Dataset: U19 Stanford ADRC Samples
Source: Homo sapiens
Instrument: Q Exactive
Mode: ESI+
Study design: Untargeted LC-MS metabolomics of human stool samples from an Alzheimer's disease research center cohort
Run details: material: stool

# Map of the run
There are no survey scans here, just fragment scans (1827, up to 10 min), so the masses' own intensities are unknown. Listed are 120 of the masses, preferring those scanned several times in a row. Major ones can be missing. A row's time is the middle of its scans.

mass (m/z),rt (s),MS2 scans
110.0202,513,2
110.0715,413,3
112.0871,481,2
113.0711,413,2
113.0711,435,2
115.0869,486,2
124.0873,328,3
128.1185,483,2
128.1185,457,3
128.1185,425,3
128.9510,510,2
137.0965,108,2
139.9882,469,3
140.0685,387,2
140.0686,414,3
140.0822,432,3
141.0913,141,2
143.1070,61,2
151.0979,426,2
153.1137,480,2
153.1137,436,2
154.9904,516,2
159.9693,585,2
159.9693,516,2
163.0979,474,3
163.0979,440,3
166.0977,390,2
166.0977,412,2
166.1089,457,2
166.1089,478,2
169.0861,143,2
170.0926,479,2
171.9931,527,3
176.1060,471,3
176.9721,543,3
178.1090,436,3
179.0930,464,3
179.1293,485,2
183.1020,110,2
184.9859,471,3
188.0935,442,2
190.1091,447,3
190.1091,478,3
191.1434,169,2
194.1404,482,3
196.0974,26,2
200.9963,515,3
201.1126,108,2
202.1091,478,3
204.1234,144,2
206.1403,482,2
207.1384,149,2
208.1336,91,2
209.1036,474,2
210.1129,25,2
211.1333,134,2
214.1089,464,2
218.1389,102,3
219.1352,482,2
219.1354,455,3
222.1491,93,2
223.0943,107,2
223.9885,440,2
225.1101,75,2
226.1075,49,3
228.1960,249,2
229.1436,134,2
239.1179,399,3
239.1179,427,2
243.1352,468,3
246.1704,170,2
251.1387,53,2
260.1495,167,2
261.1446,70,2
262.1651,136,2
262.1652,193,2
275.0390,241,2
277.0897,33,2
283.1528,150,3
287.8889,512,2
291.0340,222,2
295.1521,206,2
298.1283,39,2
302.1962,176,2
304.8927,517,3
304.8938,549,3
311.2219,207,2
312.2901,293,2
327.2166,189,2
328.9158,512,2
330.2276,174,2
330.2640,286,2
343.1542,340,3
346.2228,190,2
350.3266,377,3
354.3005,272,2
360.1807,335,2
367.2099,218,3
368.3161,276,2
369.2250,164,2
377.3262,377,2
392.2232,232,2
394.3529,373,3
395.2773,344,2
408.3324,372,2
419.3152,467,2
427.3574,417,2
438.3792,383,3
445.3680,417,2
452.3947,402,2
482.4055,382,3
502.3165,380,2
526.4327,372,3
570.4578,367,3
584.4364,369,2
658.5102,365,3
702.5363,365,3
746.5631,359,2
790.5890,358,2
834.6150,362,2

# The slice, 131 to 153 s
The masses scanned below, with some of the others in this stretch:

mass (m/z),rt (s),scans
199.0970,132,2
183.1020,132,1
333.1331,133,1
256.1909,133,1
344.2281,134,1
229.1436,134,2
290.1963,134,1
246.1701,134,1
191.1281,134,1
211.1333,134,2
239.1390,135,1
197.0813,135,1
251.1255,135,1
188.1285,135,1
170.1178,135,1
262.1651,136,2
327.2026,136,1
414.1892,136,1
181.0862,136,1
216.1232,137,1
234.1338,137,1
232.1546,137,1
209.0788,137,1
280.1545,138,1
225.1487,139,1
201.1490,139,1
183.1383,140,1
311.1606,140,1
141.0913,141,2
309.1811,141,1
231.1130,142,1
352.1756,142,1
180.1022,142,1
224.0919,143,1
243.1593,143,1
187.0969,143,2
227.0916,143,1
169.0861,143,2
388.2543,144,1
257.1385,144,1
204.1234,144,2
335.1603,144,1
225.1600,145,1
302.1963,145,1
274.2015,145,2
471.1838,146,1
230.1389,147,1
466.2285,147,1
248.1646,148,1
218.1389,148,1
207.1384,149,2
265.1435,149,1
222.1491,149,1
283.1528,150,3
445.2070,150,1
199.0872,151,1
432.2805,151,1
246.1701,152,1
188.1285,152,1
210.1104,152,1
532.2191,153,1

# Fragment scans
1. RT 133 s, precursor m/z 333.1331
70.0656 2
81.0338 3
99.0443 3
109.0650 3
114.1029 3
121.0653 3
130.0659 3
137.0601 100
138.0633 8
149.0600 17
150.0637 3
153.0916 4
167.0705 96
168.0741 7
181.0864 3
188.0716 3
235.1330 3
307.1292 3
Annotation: Ion formula C18H21O6+; adduct and structure open. (p = 1.00).
Annotated peaks: 137.0601 C8H9O2+ (C10H12O4 lost); 149.0600 C9H9O2+ (C9H12O4 lost); 153.0916 C9H13O2+ (C9H8O4 lost); 167.0705 C9H11O3+ (C9H10O3 lost)

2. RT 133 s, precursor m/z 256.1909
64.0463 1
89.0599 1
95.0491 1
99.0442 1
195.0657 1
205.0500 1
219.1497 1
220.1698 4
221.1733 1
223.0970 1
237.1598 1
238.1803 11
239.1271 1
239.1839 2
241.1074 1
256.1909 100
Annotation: Ion formula C14H26NO3+; adduct and structure open. This scan alone may not settle the call. (p = 0.93).
Annotated peaks: 95.0491 C6H7O+ (C8H19NO2 lost); 99.0442 C5H7O2+ (C9H19NO lost); 220.1698 C14H22NO+ (2 H2O lost); 238.1803 C14H24NO2+ (H2O lost); 256.1909 precursor

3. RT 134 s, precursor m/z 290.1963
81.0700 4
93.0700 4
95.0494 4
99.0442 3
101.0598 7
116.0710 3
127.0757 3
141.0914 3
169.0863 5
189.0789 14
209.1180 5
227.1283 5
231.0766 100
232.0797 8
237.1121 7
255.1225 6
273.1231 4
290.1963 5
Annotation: Ion formula probably C14H28NO5+. This scan alone may not settle the call. Some main peaks are unassigned, so the spectrum may be mixed.

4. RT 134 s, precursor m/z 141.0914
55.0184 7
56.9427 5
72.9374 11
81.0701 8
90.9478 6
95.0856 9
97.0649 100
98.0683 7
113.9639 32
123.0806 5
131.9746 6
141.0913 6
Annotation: Ion formula C8H13O2+; adduct and structure open. (p = 1.00).
Annotated peaks: 55.0184 C3H3O+ (C5H10O lost); 81.0701 C6H9+ (C2H4O2 lost); 95.0856 C7H11+ (CH2O2 lost); 97.0649 C6H9O+ (C2H4O lost); 123.0806 C8H11O+ (H2O lost); 141.0913 precursor
Ranked candidates for C8H12O2 [M+H]+: ethenyl hex-2-enoate, C=COC(=O)C=CCCC: 0.23; 6-ethenoxyhex-1-en-3-one, C=COCCCC(=O)C=C: 0.07; CCCC=CC(=O)CC=O (in silico): 0.05; 5-oxooct-6-enal, CC=CC(=O)CCCC=O: 0.04; ethenyl 4-methylpent-2-enoate, C=COC(=O)C=CC(C)C: 0.04; not listed: 0.57

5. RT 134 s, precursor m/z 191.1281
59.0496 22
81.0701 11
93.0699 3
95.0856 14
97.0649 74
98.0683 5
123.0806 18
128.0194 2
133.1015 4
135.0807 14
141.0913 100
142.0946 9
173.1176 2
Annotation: Likely formula C9H18O4 ([M+H]+, ion C9H19O4+). (p = 0.96).
Annotated peaks: 59.0496 C3H7O+ (C6H12O3 lost); 81.0701 C6H9+; 95.0856 C7H11+; 97.0649 C6H9O+; 123.0806 C8H11O+; 141.0913 C8H13O2+
Ranked candidates for C9H18O4 [M+H]+: 2-(methoxymethyl)-4,6-dimethyloxane-3,5-diol, COCC1OC(C)C(O)C(C)C1O: 0.04; methyl (6S)-6,8-dihydroxyoctanoate, COC(=O)CCCCC(O)CCO: 0.04; 2-(methoxymethyl)-5,6-dimethyloxane-3,4-diol, COCC1OC(C)C(C)C(O)C1O: 0.04; not listed: 0.88

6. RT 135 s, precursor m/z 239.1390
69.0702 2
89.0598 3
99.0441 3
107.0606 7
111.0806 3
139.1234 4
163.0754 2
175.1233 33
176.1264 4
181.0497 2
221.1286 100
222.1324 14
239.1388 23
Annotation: Likely formula C12H18N2O3 ([M+H]+, ion C12H19N2O3+). (p = 0.97). Likely class: Carboxylic acids and derivatives.
Annotated peaks: 107.0606 C6H7N2+ (C6H12O3 lost); 175.1233 C11H15N2+ (CH2O2 + H2O lost); 221.1286 C12H17N2O2+ (H2O lost); 239.1388 precursor

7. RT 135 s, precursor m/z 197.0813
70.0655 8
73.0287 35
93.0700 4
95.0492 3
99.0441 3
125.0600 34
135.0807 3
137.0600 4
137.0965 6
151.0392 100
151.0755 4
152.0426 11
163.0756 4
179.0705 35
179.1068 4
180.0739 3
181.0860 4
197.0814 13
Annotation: Likely formula C10H12O4 ([M+H]+, ion C10H13O4+). (p = 0.98).
Annotated peaks: 73.0287 C3H5O2+ (C7H8O2 lost); 93.0700 C7H9+ (C3H4O4 lost); 125.0600 C7H9O2+ (C3H4O2 lost); 151.0392 C8H7O3+ (C2H6O lost); 179.0705 C10H11O3+ (H2O lost); 197.0814 precursor
Ranked candidates for C10H12O4 [M+H]+: beta-Hydroxypropiovanillone, COc1cc(C(=O)CCO)ccc1O: 0.12; not listed: 0.88

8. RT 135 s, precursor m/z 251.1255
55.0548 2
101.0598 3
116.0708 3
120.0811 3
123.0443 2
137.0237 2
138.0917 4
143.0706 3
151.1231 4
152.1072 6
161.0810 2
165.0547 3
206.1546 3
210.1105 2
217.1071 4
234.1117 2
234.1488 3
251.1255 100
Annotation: By mass alone: 143.0706 C7H11O3+, 120.0811 C8H10N+, 116.0708 C5H10NO2+, 101.0598 C5H9O2+, 55.0548 C4H7+.

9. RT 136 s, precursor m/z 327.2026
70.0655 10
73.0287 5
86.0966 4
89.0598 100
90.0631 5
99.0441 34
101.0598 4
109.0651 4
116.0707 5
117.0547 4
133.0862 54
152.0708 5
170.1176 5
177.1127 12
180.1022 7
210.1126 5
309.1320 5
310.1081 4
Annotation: heptaethylene glycol, OCCOCCOCCOCCOCCOCCOCCO; C14H30O8, [M+H]+. No standard was run. (p = 0.94).
Annotated peaks: 73.0287 C3H5O2+; 89.0598 C4H9O2+; 99.0441 C5H7O2+; 101.0598 C5H9O2+; 109.0651 C7H9O+; 117.0547 C5H9O3+; 133.0862 C6H13O3+ (C8H18O5 lost); 177.1127 C8H17O4+ (C6H14O4 lost)
Ranked candidates for C14H30O8 [M+H]+: heptaethylene glycol, OCCOCCOCCOCCOCCOCCOCCO: 0.94; not listed: 0.06

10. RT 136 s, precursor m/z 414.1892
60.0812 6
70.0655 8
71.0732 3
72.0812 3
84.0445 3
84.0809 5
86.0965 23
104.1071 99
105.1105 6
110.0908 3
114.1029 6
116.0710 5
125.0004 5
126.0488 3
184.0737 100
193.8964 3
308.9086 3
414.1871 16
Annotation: A weak lead: LPC 8:1;O2, C16H32NO9P, [M+H]+. (p = 0.66).
Annotated peaks: 60.0812 C3H10N+; 70.0655 C4H8N+; 84.0809 C5H10N+; 86.0965 C5H12N+; 104.1071 C5H14NO+; 116.0710 C5H10NO2+; 125.0004 C2H6O4P+; 184.0737 C5H15NO4P+; 414.1871 precursor

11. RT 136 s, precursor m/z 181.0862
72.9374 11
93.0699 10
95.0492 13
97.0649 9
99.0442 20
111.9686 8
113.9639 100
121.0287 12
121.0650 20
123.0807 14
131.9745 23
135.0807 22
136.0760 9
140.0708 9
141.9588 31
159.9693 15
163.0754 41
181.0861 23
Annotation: Ion formula C10H13O3+; adduct and structure open. Some main peaks are unassigned, so the spectrum may be mixed.

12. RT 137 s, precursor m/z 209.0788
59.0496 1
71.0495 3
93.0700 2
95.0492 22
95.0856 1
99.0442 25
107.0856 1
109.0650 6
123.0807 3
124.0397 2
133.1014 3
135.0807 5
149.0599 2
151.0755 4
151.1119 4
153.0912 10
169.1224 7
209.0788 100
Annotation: By mass alone: 123.0807 C8H11O+, 109.0650 C7H9O+, 107.0856 C8H11+, 99.0442 C5H7O2+, 95.0856 C7H11+, 95.0492 C6H7O+, 93.0700 C7H9+, 71.0495 C4H7O+, 59.0496 C3H7O+.

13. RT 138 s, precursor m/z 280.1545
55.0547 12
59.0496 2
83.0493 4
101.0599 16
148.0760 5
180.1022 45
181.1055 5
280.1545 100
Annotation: Ion formula probably C15H22NO4+. (p = 0.74).
Annotated peaks: 55.0547 C4H7+; 59.0496 C3H7O+; 83.0493 C5H7O+ (C10H15NO3 lost); 101.0599 C5H9O2+ (C10H13NO2 lost); 148.0760 C9H10NO+ (C6H12O3 lost); 180.1022 C10H14NO2+ (C5H8O2 lost); 280.1545 precursor

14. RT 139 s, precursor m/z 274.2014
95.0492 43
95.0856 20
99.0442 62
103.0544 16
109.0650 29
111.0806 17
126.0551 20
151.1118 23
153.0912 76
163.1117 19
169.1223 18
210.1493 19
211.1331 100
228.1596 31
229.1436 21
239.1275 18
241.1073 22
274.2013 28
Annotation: Ion formula probably C14H28NO4+. (p = 0.69).
Annotated peaks: 95.0492 C6H7O+; 95.0856 C7H11+ (C7H17NO4 lost); 99.0442 C5H7O2+ (C9H21NO2 lost); 103.0544 C8H7+; 109.0650 C7H9O+; 111.0806 C7H11O+ (C7H17NO3 lost); 163.1117 C11H15O+; 169.1223 C10H17O2+ (C4H11NO2 lost); 210.1493 C12H20NO2+; 211.1331 C12H19O3+; 228.1596 C12H22NO3+ (C2H6O lost); 229.1436 C12H21O4+ (C2H7N lost); 274.2013 precursor

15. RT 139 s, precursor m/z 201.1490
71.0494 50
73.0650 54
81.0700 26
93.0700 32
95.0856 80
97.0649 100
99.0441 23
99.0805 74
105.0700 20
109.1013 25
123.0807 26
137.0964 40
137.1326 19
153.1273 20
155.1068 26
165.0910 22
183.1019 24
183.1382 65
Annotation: Ion formula C11H21O3+; adduct and structure open. (p = 1.00).
Annotated peaks: 71.0494 C4H7O+ (C7H14O2 lost); 73.0650 C4H9O+ (C7H12O2 lost); 81.0700 C6H9+ (C5H12O3 lost); 93.0700 C7H9+; 95.0856 C7H11+ (C4H10O3 lost); 97.0649 C6H9O+ (C5H12O2 lost); 99.0441 C5H7O2+ (C6H14O lost); 99.0805 C6H11O+ (C5H10O2 lost); 105.0700 C8H9+; 109.1013 C8H13+ (C3H8O3 lost); 123.0807 C8H11O+; 137.0964 C9H13O+; 137.1326 C10H17+ (CH2O2 + H2O lost); 153.1273 C10H17O+ (CH4O2 lost); 155.1068 C9H15O2+ (C2H6O lost); 183.1382 C11H19O2+ (H2O lost)

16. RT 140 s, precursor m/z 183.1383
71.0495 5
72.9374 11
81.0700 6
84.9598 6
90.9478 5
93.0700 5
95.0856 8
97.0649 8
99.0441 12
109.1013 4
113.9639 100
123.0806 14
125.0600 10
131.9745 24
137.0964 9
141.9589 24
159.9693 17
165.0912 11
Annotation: Ion formula C11H19O2+; adduct and structure open. Another ion of the same compound would help confirm this. Some main peaks are unassigned, so the spectrum may be mixed.

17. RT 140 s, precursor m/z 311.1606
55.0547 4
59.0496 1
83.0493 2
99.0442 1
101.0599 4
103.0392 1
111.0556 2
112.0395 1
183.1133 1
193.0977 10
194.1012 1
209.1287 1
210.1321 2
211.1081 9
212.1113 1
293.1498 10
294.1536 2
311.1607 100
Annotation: Ion formula probably C15H23N2O5+. (p = 0.68).
Annotated peaks: 55.0547 C4H7+; 59.0496 C3H7O+; 83.0493 C5H7O+; 99.0442 C5H7O2+; 101.0599 C5H9O2+; 103.0392 C4H7O3+; 111.0556 C5H7N2O+; 112.0395 C5H6NO2+ (C10H17NO3 lost); 183.1133 C9H15N2O2+ (C6H8O3 lost); 193.0977 C10H13N2O2+ (C5H10O3 lost); 209.1287 C11H17N2O2+ (C4H6O3 lost); 211.1081 C10H15N2O3+ (C5H8O2 lost); 293.1498 C15H21N2O4+ (H2O lost); 311.1607 precursor
Ranked candidates for C15H22N2O5 [M+H]+: 5-[[3-(4-carboxybutoxy)-2-pyridinyl]amino]pentanoic acid, O=C(O)CCCCNc1ncccc1OCCCCC(=O)O: 0.31; O=C(O)CCCCN(CCCCC(=O)O)c1ncccc1O (in silico): 0.03; not listed: 0.66

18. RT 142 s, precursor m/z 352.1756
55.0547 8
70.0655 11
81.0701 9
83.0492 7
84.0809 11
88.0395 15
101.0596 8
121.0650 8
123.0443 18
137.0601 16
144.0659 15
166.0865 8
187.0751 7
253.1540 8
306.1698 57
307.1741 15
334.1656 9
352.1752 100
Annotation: Likely formula C18H25NO6 ([M+H]+, ion C18H26NO6+). (p = 0.84).
Annotated peaks: 55.0547 C4H7+; 70.0655 C4H8N+; 81.0701 C6H9+; 83.0492 C5H7O+; 84.0809 C5H10N+; 88.0395 C3H6NO2+; 101.0596 C5H9O2+; 121.0650 C8H9O+; 123.0443 C7H7O2+; 137.0601 C8H9O2+; 144.0659 C6H10NO3+; 166.0865 C9H12NO2+ (C9H14O4 lost); 187.0751 C12H11O2+ (C6H15NO4 lost); 306.1698 C17H24NO4+ (CH2O2 lost); 334.1656 C18H24NO5+ (H2O lost); 352.1752 precursor
Ranked candidates for C18H25NO6 [M+H]+: 3-[bis[(E)-hex-4-enoyl]amino]-4-ethenoxy-4-oxobutanoic acid, C=COC(=O)C(CC(=O)O)N(C(=O)CCC=CC)C(=O)CCC=CC: 0.05; Demethyl-harzianic acid, CCCC=CC=CC(O)=C1C(=O)NC(CC(O)(C(=O)O)C(C)C)C1=O: 0.05; not listed: 0.90

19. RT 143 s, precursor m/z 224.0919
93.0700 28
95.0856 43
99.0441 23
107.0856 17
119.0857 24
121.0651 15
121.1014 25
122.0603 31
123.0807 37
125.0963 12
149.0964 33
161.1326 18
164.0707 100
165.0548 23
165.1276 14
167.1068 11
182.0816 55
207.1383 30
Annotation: Likely formula C11H13NO4 ([M+H]+, ion C11H14NO4+). (p = 0.95).
Annotated peaks: 93.0700 C7H9+ (C4H5NO4 lost); 95.0856 C7H11+ (C4H3NO4 lost); 99.0441 C5H7O2+ (C6H7NO2 lost); 107.0856 C8H11+ (C3H3NO4 lost); 119.0857 C9H11+ (C2H3NO4 lost); 121.0651 C8H9O+ (C3H5NO3 lost); 121.1014 C9H13+ (C2HNO4 lost); 122.0603 C7H8NO+ (C4H6O3 lost); 123.0807 C8H11O+ (C3H3NO3 lost); 125.0963 C8H13O+ (C3HNO3 lost); 149.0964 C10H13O+ (CHNO3 lost); 164.0707 C9H10NO2+ (C2H4O2 lost); 165.0548 C9H9O3+ (C2H5NO lost); 182.0816 C9H12NO3+ (C2H2O lost)

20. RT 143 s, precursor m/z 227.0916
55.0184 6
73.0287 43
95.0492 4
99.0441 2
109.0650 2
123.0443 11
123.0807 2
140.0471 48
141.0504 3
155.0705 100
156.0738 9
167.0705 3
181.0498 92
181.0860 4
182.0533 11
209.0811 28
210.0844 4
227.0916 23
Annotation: Likely formula C11H14O5 ([M+H]+, ion C11H15O5+). (p = 1.00).
Annotated peaks: 55.0184 C3H3O+ (C8H12O4 lost); 73.0287 C3H5O2+ (C8H10O3 lost); 95.0492 C6H7O+ (C5H8O4 lost); 123.0443 C7H7O2+ (C4H8O3 lost); 140.0471 C7H8O3+•; 155.0705 C8H11O3+ (C3H4O2 lost); 181.0498 C9H9O4+ (C2H6O lost); 181.0860 C10H13O3+ (CH2O2 lost); 209.0811 C11H13O4+ (H2O lost); 227.0916 precursor
Ranked candidates for C11H14O5 [M+H]+: COc1cc(C(=O)CCO)cc(OC)c1O: 0.44; COc1cc(C(=O)CCO)cc(CO)c1O: 0.03; not listed: 0.53

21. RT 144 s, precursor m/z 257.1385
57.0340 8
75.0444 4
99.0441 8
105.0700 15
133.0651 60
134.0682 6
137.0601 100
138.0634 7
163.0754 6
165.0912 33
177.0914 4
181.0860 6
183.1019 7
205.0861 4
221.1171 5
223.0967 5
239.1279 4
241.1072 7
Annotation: Ion formula C13H21O5+; adduct and structure open. (p = 0.99).
Annotated peaks: 57.0340 C3H5O+; 99.0441 C5H7O2+ (C8H14O3 lost); 105.0700 C8H9+ (C5H12O5 lost); 133.0651 C9H9O+; 137.0601 C8H9O2+ (C5H12O3 lost); 163.0754 C10H11O2+; 165.0912 C10H13O2+ (C3H8O3 lost); 177.0914 C11H13O2+; 181.0860 C10H13O3+ (C3H8O2 lost); 183.1019 C10H15O3+ (C3H6O2 lost); 205.0861 C12H13O3+; 221.1171 C13H17O3+ (2 H2O lost); 223.0967 C12H15O4+; 241.1072 C12H17O5+ (CH4 lost)

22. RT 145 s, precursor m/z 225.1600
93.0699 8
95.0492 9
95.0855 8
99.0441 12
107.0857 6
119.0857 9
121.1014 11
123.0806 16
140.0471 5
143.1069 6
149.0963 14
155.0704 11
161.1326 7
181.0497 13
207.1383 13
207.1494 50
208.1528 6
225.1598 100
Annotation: Ion formula probably C12H21N2O2+. (p = 0.90).
Annotated peaks: 93.0699 C7H9+ (C5H12N2O2 lost); 95.0492 C6H7O+ (C6H14N2O lost); 95.0855 C7H11+ (C5H10N2O2 lost); 99.0441 C5H7O2+ (C7H14N2 lost); 107.0857 C8H11+ (C4H10N2O2 lost); 119.0857 C9H11+ (C3H10N2O2 lost); 121.1014 C9H13+ (C3H8N2O2 lost); 123.0806 C8H11O+ (C4H10N2O lost); 143.1069 C8H15O2+ (C4H6N2 lost); 149.0963 C10H13O+ (C2H8N2O lost); 207.1494 C12H19N2O+ (H2O lost); 225.1598 precursor

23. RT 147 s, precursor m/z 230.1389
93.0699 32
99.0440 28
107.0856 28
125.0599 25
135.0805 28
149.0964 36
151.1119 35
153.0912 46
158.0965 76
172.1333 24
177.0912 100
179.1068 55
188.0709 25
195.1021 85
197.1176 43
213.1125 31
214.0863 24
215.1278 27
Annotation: Ion formula C11H20NO4+; adduct and structure open. (p = 1.00).
Annotated peaks: 93.0699 C7H9+ (C4H11NO4 lost); 99.0440 C5H7O2+ (C6H13NO2 lost); 107.0856 C8H11+ (C3H9NO4 lost); 125.0599 C7H9O2+ (C4H11NO2 lost); 135.0805 C9H11O+; 149.0964 C10H13O+; 151.1119 C10H15O+ (CH5NO3 lost); 153.0912 C9H13O2+ (C2H7NO2 lost); 158.0965 C11H12N+; 172.1333 C9H18NO2+ (C2H2O2 lost); 177.0912 C11H13O2+ (2 H2O + NH3 lost); 195.1021 C11H15O3+ (H2O + NH3 lost); 213.1125 C11H17O4+ (NH3 lost)

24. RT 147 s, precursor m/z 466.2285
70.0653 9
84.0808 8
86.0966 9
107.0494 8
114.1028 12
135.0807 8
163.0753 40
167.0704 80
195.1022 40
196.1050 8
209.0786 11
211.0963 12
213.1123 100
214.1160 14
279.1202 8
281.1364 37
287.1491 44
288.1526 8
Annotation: Likely formula C20H32O11 ([M+NH4]+, ion C20H36NO11+). (p = 0.96).
Annotated peaks: 107.0494 C7H7O+; 135.0807 C9H11O+; 163.0753 C10H11O2+; 167.0704 C9H11O3+; 195.1022 C11H15O3+; 211.0963 C11H15O4+; 213.1123 C11H17O4+; 287.1491 C14H23O6+ (C6H13NO5 lost)
Ranked candidates for C20H32O11 [M+NH4]+: COc1cc(CCCO)cc(OC)c1OC(CO)COC1OC(CO)C(O)C(O)C1O (in silico): 0.14; COc1cc(OC(CO)COC2OC(CO)C(O)C(O)C2O)c(OC)cc1CCCO: 0.06; not listed: 0.80

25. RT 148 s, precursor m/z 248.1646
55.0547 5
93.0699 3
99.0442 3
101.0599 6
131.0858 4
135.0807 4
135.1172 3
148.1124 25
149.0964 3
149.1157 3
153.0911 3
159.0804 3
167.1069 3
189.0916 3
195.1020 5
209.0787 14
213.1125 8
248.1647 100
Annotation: Ion formula probably C15H22NO2+. (p = 0.71).
Annotated peaks: 55.0547 C4H7+ (C11H15NO2 lost); 93.0699 C7H9+ (C8H13NO2 lost); 99.0442 C5H7O2+ (C10H15N lost); 101.0599 C5H9O2+ (C10H13N lost); 131.0858 C10H11+ (C5H11NO2 lost); 135.0807 C9H11O+ (C6H11NO lost); 135.1172 C10H15+ (C5H7NO2 lost); 148.1124 C10H14N+ (C5H8O2 lost); 149.0964 C10H13O+ (C5H9NO lost); 153.0911 C9H13O2+ (C6H9N lost); 159.0804 C11H11O+ (C4H11NO lost); 167.1069 C10H15O2+ (C5H7N lost); 189.0916 C12H13O2+ (C3H9N lost); 248.1647 precursor

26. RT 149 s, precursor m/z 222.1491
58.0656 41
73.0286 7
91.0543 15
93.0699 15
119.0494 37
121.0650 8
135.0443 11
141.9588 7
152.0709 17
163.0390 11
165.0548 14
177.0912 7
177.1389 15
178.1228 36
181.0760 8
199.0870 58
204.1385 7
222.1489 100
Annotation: Ion formula C13H20NO2+; adduct and structure open. (p = 0.99).
Annotated peaks: 73.0286 C3H5O2+ (C10H15N lost); 91.0543 C7H7+ (C6H13NO2 lost); 93.0699 C7H9+ (C6H11NO2 lost); 119.0494 C8H7O+ (C5H13NO lost); 121.0650 C8H9O+ (C5H11NO lost); 135.0443 C8H7O2+ (C5H13N lost); 152.0709 C8H10NO2+ (C5H10 lost); 177.0912 C11H13O2+ (C2H7N lost); 178.1228 C11H16NO+ (C2H4O lost); 204.1385 C13H18NO+ (H2O lost); 222.1489 precursor

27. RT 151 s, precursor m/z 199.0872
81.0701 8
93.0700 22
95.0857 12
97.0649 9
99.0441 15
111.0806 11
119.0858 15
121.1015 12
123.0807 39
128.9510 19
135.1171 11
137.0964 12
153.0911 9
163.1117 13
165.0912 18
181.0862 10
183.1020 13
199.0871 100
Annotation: Mass differences fit HCl to 163.1117. By mass alone: 163.1117 C11H15O+, 137.0964 C9H13O+, 135.1171 C10H15+, 123.0807 C8H11O+, 121.1015 C9H13+, 119.0858 C9H11+, 111.0806 C7H11O+, 97.0649 C6H9O+, 95.0857 C7H11+, 93.0700 C7H9+, 81.0701 C6H9+.

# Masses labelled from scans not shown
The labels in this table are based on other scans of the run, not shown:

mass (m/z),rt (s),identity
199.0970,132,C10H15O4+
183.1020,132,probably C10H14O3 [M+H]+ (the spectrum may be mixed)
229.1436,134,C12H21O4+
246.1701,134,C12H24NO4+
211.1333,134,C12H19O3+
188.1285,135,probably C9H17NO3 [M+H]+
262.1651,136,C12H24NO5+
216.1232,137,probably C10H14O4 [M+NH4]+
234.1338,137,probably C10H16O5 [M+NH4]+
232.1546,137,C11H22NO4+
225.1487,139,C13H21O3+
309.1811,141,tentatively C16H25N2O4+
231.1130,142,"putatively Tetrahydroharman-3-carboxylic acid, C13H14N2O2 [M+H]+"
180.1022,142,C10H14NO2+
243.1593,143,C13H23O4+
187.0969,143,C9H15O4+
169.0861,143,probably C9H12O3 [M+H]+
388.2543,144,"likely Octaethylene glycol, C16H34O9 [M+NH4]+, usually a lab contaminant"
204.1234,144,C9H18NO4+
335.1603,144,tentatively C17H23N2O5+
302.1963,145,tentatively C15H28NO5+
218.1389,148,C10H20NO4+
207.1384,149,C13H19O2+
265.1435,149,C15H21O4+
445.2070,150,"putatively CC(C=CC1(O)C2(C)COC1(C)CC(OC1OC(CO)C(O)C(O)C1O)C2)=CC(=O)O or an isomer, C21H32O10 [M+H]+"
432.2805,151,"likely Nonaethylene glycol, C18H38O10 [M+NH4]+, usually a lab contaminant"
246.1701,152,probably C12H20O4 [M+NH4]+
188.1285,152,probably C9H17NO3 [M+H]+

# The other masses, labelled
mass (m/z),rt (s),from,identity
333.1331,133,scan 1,C18H21O6+
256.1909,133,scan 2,probably C14H26NO3+
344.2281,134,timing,"probably [M+NH4]+ of the molecule that gives 327.2026 (heptaethylene glycol), usually a lab contaminant"
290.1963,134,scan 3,tentatively C14H28NO5+ (the spectrum may be mixed)
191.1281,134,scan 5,probably C9H18O4 [M+H]+
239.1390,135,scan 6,probably C12H18N2O3 [M+H]+
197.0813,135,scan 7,probably C10H12O4 [M+H]+
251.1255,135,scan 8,unknown
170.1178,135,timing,probably [M+H-H2O]+ of the molecule that gives 188.1285 (C9H17NO3)
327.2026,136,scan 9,"heptaethylene glycol, C14H30O8 [M+H]+, usually a lab contaminant"
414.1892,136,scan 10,"tentatively LPC 8:1;O2, C16H32NO9P [M+H]+"
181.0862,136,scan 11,probably C10H13O3+ (the spectrum may be mixed)
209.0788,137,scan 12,unknown
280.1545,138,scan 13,tentatively C15H22NO4+
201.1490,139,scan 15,C11H21O3+
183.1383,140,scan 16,probably C11H19O2+ (the spectrum may be mixed)
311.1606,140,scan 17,tentatively C15H23N2O5+
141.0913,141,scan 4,C8H13O2+
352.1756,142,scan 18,probably C18H25NO6 [M+H]+
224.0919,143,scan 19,probably C11H13NO4 [M+H]+
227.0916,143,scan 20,probably C11H14O5 [M+H]+
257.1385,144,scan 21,C13H21O5+
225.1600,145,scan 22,tentatively C12H21N2O2+
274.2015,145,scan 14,tentatively C14H28NO4+
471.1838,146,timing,probably [M+Na]+ of the molecule that gives 466.2285 (C20H32O11)
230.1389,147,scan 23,C11H20NO4+
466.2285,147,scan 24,probably C20H32O11 [M+NH4]+
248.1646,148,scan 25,tentatively C15H22NO2+
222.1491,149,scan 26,C13H20NO2+
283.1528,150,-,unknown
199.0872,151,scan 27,unknown
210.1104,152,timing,probably [M+Na]+ of the molecule that gives 188.1285 (C9H17NO3)
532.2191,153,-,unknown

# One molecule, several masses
- At 135 s, 2 masses probably come from one molecule, C9H17NO3: 188.1285 [M+H]+ and 170.1178 [M+H-H2O]+.
- At 136 s, 2 masses probably come from one molecule, heptaethylene glycol (C14H30O8), usually a lab contaminant: 327.2026 [M+H]+ and 344.2281 [M+NH4]+.
- At 147 s, 2 masses probably come from one molecule, C20H32O11: 466.2285 [M+NH4]+ and 471.1838 [M+Na]+.
- At 152 s, 2 masses probably come from one molecule, C9H17NO3: 188.1285 [M+H]+ and 210.1104 [M+Na]+.